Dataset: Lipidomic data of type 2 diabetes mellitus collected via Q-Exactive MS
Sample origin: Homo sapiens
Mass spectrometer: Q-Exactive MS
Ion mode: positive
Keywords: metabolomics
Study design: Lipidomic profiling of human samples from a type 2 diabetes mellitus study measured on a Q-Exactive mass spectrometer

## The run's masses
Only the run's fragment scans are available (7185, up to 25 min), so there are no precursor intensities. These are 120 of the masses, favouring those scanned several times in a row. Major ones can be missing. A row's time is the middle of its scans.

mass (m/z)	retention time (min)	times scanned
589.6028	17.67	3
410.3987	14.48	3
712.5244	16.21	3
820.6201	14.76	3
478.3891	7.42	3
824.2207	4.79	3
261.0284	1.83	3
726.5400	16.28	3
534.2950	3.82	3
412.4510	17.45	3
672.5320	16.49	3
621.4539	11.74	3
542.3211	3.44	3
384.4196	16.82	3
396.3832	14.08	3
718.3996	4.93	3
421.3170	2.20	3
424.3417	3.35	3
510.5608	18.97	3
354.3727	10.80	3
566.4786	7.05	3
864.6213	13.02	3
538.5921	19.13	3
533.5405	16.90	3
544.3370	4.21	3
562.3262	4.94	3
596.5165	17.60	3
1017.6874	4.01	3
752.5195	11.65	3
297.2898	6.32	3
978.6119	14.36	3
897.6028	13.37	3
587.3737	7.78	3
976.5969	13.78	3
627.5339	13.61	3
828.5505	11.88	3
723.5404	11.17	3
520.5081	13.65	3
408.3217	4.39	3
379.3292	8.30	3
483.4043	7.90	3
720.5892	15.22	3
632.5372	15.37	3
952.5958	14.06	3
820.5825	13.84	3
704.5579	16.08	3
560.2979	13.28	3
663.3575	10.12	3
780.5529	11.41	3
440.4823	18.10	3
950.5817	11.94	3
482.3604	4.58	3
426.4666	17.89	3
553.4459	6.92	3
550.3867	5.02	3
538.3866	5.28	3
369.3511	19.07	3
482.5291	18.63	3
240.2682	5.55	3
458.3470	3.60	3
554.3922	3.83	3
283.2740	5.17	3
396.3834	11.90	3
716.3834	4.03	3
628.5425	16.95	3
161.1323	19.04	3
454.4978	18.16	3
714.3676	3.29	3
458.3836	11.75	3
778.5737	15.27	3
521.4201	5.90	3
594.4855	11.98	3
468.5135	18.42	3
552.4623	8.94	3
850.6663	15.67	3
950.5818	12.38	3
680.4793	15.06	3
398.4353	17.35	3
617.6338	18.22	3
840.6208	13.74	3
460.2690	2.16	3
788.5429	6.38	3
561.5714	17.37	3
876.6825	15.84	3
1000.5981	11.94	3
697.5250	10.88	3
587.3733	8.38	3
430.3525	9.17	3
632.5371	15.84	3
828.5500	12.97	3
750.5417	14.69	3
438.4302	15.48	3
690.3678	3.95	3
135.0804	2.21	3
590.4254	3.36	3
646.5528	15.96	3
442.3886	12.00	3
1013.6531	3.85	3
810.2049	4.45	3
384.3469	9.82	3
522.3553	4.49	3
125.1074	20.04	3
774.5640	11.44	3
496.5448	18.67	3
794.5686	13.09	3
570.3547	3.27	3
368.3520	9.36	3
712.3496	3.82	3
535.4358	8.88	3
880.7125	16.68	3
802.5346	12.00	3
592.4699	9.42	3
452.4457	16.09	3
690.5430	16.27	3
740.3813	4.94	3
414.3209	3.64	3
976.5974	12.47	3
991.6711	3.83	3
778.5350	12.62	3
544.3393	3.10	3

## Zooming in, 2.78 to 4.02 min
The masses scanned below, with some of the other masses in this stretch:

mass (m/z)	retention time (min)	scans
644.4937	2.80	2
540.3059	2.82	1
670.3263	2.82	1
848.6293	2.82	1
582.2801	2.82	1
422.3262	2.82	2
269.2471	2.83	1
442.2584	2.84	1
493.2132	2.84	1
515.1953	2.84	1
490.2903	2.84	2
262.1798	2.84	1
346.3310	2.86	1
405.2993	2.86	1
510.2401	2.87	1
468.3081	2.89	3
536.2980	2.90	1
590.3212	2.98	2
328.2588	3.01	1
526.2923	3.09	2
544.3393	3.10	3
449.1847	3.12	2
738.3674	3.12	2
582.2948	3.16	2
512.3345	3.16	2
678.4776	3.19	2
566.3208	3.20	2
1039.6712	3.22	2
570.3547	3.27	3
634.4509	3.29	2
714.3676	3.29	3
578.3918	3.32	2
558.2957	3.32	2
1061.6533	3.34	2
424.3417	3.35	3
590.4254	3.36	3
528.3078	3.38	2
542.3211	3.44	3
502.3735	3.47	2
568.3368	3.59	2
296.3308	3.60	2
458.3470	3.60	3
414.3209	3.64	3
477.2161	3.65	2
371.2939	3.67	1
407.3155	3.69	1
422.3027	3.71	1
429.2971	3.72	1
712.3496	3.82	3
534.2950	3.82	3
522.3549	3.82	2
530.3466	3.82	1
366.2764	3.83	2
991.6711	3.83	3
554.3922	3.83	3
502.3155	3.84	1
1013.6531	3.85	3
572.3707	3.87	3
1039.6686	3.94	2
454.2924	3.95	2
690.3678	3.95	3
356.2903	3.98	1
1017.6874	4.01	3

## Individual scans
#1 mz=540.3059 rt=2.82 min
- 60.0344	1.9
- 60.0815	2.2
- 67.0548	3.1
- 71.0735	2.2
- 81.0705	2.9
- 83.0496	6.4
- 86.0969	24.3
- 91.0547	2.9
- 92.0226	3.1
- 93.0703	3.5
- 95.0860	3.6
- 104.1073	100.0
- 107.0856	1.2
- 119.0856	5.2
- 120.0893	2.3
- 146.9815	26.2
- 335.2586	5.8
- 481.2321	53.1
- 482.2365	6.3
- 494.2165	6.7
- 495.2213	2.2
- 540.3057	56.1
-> Likely formula C26H48NO7P ([M+Na]+, ion C26H48NNaO7P+). Confidence 0.97.
Fragment ions: 83.0496: C5H7O+ | 86.0969: C5H12N+ | 104.1073: C5H14NO+ | 119.0856: C9H11+ | 146.9815: C2H5NaO4P+ | 335.2586: C21H35O3+ | 481.2321: C23H39NaO7P+ | 540.3057: precursor

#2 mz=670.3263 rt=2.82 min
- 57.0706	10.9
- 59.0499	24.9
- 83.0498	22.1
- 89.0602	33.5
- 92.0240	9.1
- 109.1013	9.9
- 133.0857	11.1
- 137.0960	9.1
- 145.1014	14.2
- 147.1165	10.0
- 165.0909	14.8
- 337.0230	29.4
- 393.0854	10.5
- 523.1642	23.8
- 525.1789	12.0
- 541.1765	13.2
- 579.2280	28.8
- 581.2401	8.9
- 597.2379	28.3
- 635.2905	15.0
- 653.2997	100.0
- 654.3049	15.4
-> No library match. No confident formula. Mass differences fit H2O + NH3 to 635.2905. By mass alone: 145.1014 C11H13+, 137.0960 C9H13O+, 133.0857 C6H13O3+, 109.1013 C8H13+, 89.0602 C4H9O2+, 83.0498 C5H7O+. Possible markers: 89.0602 (polyethylene glycol unit).

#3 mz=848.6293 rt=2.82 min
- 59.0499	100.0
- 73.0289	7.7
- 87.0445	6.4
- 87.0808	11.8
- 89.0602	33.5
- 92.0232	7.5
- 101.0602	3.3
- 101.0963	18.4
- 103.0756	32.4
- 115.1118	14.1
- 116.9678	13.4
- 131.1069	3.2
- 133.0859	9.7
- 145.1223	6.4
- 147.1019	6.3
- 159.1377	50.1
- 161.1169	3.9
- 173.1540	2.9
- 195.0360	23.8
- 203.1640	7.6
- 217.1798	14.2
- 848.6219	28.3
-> Likely formula C42H86O15 ([M+NH4]+, ion C42H90NO15+). Confidence 0.78.
Fragment ions: 59.0499: C3H7O+ | 73.0289: C3H5O2+ | 87.0445: C4H7O2+ | 87.0808: C5H11O+ | 89.0602: C4H9O2+ | 101.0963: C6H13O+ | 103.0756: C5H11O2+ | 115.1118: C7H15O+ | 133.0859: C6H13O3+ | 145.1223: C8H17O2+ | 147.1019: C7H15O3+ | 159.1377: C9H19O2+ | 203.1640: C11H23O3+ | 217.1798: C12H25O3+

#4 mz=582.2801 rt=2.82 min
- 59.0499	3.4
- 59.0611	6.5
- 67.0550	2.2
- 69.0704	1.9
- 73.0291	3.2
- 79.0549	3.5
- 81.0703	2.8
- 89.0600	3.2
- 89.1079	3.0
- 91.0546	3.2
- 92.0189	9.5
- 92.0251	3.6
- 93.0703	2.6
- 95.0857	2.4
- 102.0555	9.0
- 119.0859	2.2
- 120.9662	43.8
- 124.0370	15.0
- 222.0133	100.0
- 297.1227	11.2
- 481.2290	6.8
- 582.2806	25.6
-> Likely formula C27H46NO9P ([M+Na]+, ion C27H46NNaO9P+). Confidence 0.86. Likely class: Glycerophospholipids.
Chance of each structure for C27H46NO9P [M+Na]+: 0.04 CCCCCC=CCC=CCC=CCC=CCCCC(=O)OC(CO)COP(=O)(O)OCC(N)C(=O)OC (in silico) | 0.03 CCCCCC=CCC=CCC=CCC=CCCCC(=O)OC(CO)COP(=O)(O)OCCNCC(=O)O (in silico) | 0.03 CCCCCC=CCC=CCC=CCC=CCCCC(=O)OCC(O)COP(=O)(O)OCCNCC(=O)O (in silico) | 0.90 something else
Fragment ions: 102.0555: C4H8NO2+ | 124.0370: C4H7NNaO2+ | 222.0133: C4H10NNaO6P+ | 297.1227: C13H23NaO4P+ | 582.2806: precursor

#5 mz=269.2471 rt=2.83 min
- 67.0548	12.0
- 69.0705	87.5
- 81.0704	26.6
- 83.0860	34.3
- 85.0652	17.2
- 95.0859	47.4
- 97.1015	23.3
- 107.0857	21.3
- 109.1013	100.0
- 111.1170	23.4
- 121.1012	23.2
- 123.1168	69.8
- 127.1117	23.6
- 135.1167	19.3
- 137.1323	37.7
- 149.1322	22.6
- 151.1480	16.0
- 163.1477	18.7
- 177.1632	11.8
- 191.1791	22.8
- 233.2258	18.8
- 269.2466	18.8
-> Likely formula C17H32O2 ([M+H]+, ion C17H33O2+). Confidence 0.86.
Chance of each structure for C17H32O2 [M+H]+: 0.16 CC(O)CC1C(C)(O)CCC2C(C)(C)CCCC21C | 0.84 something else
Fragment ions: 67.0548: C5H7+ | 69.0705: C5H9+ | 81.0704: C6H9+ | 83.0860: C6H11+ | 85.0652: C5H9O+ | 95.0859: C7H11+ | 97.1015: C7H13+ | 107.0857: C8H11+ | 109.1013: C8H13+ | 111.1170: C8H15+ | 121.1012: C9H13+ | 123.1168: C9H15+ | 127.1117: C8H15O+ | 135.1167: C10H15+ | 137.1323: C10H17+ | 151.1480: C11H19+ | 191.1791: C14H23+ | 269.2466: precursor

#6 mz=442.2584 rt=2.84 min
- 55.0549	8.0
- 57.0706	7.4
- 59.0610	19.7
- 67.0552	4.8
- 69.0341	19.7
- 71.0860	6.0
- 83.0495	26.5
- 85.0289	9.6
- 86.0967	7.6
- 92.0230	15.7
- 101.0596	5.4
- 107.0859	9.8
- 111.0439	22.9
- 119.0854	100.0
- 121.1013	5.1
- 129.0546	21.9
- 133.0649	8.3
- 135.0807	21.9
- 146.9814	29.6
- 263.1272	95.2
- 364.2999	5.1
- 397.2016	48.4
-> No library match. No confident formula. Mass differences fit C2H7N to 397.2016. By mass alone: 135.0807 C9H11O+, 129.0546 C6H9O3+, 121.1013 C9H13+, 119.0854 C9H11+, 111.0439 C6H7O2+, 107.0859 C8H11+, 101.0596 C5H9O2+, 86.0967 C5H12N+, 85.0289 C4H5O2+, 83.0495 C5H7O+, 71.0860 C5H11+, 69.0341 C4H5O+, 59.0610 C2H7N2+.

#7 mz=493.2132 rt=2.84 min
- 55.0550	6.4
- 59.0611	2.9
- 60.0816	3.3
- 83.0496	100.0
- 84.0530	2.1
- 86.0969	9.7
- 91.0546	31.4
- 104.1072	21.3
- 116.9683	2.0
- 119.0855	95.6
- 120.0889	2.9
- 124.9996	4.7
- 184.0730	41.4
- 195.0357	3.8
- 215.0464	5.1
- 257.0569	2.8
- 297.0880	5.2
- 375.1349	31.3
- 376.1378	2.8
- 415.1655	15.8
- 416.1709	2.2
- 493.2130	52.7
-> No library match. No confident formula. By mass alone: 119.0855 C9H11+, 104.1072 C5H14NO+, 91.0546 C7H7+, 86.0969 C5H12N+, 83.0496 C5H7O+. Possible markers: 104.1072 (choline), 91.0546 (benzyl or tropylium).

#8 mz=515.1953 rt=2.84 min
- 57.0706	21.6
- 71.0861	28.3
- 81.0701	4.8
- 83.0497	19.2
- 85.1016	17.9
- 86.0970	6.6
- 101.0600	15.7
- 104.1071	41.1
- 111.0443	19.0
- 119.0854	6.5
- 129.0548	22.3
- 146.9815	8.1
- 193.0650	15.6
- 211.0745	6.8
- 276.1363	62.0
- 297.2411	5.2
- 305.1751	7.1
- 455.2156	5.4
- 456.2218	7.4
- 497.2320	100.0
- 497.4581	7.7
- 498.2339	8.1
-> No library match. No confident formula. By mass alone: 129.0548 C6H9O3+, 119.0854 C9H11+, 111.0443 C6H7O2+, 104.1071 C5H14NO+, 101.0600 C5H9O2+, 86.0970 C5H12N+, 85.1016 C6H13+, 83.0497 C5H7O+, 71.0861 C5H11+. Possible markers: 104.1071 (choline).

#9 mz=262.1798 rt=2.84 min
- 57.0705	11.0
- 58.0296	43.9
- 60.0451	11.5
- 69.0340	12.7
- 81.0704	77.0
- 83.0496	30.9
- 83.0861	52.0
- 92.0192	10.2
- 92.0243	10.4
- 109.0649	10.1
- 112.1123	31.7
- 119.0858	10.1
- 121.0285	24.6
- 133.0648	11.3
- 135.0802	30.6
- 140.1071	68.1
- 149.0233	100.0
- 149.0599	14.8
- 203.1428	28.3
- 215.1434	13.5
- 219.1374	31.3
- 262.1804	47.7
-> Ion formula probably C16H24NO2+. Confidence 0.60.
Fragment ions: 57.0705: C4H9+ | 58.0296: C2H4NO+ | 60.0451: C2H6NO+ | 69.0340: C4H5O+ | 81.0704: C6H9+ | 83.0496: C5H7O+ | 83.0861: C6H11+ | 109.0649: C7H9O+ | 112.1123: C7H14N+ | 119.0858: C9H11+ | 121.0285: C7H5O2+ | 133.0648: C9H9O+ | 135.0802: C9H11O+ | 140.1071: C8H14NO+ | 149.0599: C9H9O2+ | 203.1428: C14H19O+ | 215.1434: C15H19O+ | 262.1804: precursor

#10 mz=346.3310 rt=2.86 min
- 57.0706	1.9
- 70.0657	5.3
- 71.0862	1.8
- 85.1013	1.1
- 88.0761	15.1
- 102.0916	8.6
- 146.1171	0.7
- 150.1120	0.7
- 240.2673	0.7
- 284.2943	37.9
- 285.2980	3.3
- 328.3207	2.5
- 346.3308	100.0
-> The ion is C20H44NO3+.

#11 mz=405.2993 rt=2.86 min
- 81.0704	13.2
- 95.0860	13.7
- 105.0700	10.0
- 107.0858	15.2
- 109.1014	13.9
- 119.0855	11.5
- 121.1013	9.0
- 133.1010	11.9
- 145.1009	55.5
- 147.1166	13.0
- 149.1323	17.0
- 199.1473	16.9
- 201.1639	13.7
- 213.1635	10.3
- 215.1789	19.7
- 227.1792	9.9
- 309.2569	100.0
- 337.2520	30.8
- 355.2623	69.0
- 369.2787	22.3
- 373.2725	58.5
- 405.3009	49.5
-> The ion is C25H41O4+.

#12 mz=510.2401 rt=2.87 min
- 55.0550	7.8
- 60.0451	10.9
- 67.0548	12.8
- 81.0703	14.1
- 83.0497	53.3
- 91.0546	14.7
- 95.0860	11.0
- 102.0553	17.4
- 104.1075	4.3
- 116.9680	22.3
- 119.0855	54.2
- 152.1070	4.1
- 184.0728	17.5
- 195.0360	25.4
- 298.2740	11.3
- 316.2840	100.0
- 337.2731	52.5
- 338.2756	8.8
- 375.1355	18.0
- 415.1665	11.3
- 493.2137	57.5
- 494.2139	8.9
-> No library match. No confident formula. By mass alone: 119.0855 C9H11+, 102.0553 C4H8NO2+, 95.0860 C7H11+, 91.0546 C7H7+, 83.0497 C5H7O+, 81.0703 C6H9+, 67.0548 C5H7+.

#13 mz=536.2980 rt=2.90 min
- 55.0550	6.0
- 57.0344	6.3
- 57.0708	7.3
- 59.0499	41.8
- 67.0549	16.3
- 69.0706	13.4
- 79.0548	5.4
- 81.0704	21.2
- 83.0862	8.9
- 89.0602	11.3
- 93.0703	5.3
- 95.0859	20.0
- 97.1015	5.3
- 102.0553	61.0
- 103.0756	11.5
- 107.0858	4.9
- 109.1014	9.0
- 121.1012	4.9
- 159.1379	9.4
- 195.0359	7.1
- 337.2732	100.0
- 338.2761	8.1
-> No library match. No confident formula. By mass alone: 159.1379 C9H19O2+, 109.1014 C8H13+, 103.0756 C5H11O2+, 102.0553 C4H8NO2+, 97.1015 C7H13+, 95.0859 C7H11+, 93.0703 C7H9+, 89.0602 C4H9O2+, 83.0862 C6H11+, 81.0704 C6H9+, 79.0548 C6H7+.

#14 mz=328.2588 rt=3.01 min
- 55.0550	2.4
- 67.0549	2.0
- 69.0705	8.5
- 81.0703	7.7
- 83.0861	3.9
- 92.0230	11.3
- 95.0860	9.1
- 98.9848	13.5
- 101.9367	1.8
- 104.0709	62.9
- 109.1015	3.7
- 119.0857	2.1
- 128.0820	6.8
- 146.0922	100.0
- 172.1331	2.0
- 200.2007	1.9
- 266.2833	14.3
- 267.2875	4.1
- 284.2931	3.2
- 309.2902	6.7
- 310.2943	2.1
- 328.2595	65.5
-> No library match. No confident formula. By mass alone: 128.0820 C5H10N3O+, 104.0709 C4H10NO2+, 95.0860 C7H11+, 81.0703 C6H9+, 69.0705 C5H9+.

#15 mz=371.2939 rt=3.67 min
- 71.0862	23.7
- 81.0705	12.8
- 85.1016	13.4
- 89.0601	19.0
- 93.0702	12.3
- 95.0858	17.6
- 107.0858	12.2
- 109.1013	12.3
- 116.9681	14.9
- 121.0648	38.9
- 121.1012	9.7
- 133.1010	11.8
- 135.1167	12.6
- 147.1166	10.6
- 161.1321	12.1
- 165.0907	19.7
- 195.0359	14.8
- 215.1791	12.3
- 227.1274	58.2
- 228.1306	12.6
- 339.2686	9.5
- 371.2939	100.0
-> The ion is C25H39O2+. Confidence 1.00.
Fragment ions: 71.0862: C5H11+ | 81.0705: C6H9+ | 85.1016: C6H13+ | 93.0702: C7H9+ | 95.0858: C7H11+ | 107.0858: C8H11+ | 109.1013: C8H13+ | 121.0648: C8H9O+ | 121.1012: C9H13+ | 133.1010: C10H13+ | 135.1167: C10H15+ | 147.1166: C11H15+ | 161.1321: C12H17+ | 165.0907: C10H13O2+ | 215.1791: C16H23+ | 339.2686: C24H35O+ | 371.2939: precursor

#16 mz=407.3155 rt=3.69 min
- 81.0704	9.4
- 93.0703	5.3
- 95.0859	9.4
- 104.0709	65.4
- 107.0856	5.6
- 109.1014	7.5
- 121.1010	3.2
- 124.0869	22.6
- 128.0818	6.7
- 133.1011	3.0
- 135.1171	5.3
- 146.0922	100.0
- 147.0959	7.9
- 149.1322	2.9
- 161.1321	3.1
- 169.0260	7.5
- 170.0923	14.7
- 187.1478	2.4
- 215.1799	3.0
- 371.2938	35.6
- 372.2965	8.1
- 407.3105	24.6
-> Ion formula probably C25H43O4+. Another ion of the same compound would help confirm this. Some main peaks are unassigned, so the spectrum may be mixed.

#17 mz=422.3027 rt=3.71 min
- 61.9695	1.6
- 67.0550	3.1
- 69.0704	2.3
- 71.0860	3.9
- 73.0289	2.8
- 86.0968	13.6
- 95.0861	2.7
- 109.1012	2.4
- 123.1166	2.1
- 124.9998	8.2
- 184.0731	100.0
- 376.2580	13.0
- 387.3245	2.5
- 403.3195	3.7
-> Ion formula probably C21H45NO5P+. Confidence 0.74.
Fragment ions: 86.0968: C5H12N+ | 124.9998: C2H6O4P+ | 184.0731: C5H15NO4P+

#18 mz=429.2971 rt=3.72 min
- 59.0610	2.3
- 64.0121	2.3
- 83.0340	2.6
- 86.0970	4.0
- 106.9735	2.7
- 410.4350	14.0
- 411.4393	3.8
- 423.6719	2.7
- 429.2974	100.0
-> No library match. No confident formula. By mass alone: 86.0970 C5H12N+, 59.0610 C2H7N2+. Possible markers: 86.0970 (leucine or isoleucine immonium).

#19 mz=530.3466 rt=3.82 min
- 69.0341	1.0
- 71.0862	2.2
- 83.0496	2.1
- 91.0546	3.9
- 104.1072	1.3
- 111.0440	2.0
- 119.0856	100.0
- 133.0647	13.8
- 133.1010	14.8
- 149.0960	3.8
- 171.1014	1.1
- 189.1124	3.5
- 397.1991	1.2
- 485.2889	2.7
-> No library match. Ranked ion formulas (unconfirmed): C31H48NO6+, score 0.88. If C31H48NO6+: peaks explained: 133.1010 C10H13+, 133.0647 C9H9O+, 119.0856 C9H11+.

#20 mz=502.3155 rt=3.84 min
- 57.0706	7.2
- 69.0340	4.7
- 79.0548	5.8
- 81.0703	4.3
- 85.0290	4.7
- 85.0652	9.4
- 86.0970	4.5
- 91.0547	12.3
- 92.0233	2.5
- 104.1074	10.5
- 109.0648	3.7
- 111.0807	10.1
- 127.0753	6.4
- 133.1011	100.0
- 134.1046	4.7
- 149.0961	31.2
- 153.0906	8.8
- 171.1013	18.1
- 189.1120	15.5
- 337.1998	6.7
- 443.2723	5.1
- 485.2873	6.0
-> The ion is C29H44NO6+. Confidence 1.00. Likely class: Benzene and substituted derivatives.
Fragment ions: 57.0706: C4H9+ | 69.0340: C4H5O+ | 79.0548: C6H7+ | 81.0703: C6H9+ | 85.0290: C4H5O2+ | 85.0652: C5H9O+ | 91.0547: C7H7+ | 111.0807: C7H11O+ | 127.0753: C7H11O2+ | 133.1011: C10H13+ | 149.0961: C10H13O+ | 153.0906: C9H13O2+ | 171.1013: C9H15O3+ | 189.1120: C9H17O4+

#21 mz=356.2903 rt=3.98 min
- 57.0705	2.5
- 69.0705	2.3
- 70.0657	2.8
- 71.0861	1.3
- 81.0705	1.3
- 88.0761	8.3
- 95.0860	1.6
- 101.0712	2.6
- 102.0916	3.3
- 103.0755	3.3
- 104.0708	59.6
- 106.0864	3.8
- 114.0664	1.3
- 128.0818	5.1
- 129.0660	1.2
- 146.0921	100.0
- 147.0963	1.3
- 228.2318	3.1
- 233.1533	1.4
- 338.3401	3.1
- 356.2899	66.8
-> Likely formula C19H37N3O3 ([M+H]+, ion C19H38N3O3+). Confidence 0.95.
Chance of each structure for C19H37N3O3 [M+H]+: 0.15 CCCCCCCCCCCCCC(=O)NC(=N)N(C)CC(=O)OC (in silico) | 0.85 something else
Fragment ions: 88.0761: C4H10NO+ | 104.0708: C4H10NO2+ | 128.0818: C5H10N3O+ | 146.0921: C5H12N3O2+ | 356.2899: precursor

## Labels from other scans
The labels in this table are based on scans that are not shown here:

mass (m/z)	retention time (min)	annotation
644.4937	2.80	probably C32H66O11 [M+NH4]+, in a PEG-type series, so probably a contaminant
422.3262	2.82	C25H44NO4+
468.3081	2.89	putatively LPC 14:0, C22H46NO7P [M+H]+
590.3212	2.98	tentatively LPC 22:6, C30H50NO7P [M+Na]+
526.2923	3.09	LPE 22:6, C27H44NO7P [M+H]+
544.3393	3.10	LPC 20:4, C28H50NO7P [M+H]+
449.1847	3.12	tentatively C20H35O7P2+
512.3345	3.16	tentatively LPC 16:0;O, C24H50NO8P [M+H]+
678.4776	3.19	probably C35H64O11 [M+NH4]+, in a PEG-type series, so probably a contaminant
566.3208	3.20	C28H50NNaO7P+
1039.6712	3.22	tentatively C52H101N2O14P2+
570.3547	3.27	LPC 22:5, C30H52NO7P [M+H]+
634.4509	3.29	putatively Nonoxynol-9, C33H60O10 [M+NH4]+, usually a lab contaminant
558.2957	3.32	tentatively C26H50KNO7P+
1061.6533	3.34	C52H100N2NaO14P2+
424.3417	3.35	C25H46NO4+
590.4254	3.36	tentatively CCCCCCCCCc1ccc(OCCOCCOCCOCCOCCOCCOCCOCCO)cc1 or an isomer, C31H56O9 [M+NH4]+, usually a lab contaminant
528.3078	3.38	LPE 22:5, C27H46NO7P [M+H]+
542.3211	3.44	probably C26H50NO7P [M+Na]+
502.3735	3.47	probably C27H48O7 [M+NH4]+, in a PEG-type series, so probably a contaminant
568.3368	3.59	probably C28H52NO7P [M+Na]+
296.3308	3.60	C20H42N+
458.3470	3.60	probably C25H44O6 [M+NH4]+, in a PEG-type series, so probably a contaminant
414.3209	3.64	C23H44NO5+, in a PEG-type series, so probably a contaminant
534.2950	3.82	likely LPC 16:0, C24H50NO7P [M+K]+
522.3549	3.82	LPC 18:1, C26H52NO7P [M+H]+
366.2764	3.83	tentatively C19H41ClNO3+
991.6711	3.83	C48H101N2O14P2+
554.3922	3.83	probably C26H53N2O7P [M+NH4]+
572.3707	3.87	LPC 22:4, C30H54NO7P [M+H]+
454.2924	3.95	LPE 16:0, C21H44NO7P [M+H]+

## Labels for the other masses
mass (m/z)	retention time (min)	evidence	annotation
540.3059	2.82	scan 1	probably C26H48NO7P [M+Na]+
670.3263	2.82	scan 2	no label
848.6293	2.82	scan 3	probably C42H86O15 [M+NH4]+
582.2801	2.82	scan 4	probably C27H46NO9P [M+Na]+
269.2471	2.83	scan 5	probably C17H32O2 [M+H]+
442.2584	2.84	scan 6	no label
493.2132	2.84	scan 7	no label
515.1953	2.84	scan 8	no label
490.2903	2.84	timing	probably [M+Na]+ of the molecule that gives 468.3081 (putatively LPC 14:0)
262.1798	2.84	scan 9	tentatively C16H24NO2+
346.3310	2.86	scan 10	probably C20H44NO3+
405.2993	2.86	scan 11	probably C25H41O4+
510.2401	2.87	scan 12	no label
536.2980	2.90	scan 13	no label
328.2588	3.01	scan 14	no label
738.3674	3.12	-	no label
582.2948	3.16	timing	probably [M+K]+ of the molecule that gives 544.3393 (LPC 20:4)
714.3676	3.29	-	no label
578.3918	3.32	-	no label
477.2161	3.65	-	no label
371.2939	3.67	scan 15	C25H39O2+
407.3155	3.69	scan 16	tentatively C25H43O4+ (the spectrum may be mixed)
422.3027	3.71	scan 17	tentatively C21H45NO5P+
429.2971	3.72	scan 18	no label
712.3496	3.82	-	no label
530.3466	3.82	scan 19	no label
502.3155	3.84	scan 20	C29H44NO6+
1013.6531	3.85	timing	probably [2M+Na]+ of the molecule that gives 534.2950 (likely LPC 16:0)
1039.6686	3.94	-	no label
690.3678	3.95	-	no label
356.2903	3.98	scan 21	probably C19H37N3O3 [M+H]+
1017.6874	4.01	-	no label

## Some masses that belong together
- At 2.89 min, 2 masses probably come from one molecule, putatively LPC 14:0 (C22H46NO7P): 468.3081 [M+H]+ and 490.2903 [M+Na]+.
- At 3.10 min, 2 masses probably come from one molecule, LPC 20:4 (C28H50NO7P): 544.3393 [M+H]+ and 582.2948 [M+K]+.
- At 3.82 min, 2 masses probably come from one molecule, likely LPC 16:0 (C24H50NO7P): 534.2950 [M+K]+ and 1013.6531 [2M+Na]+.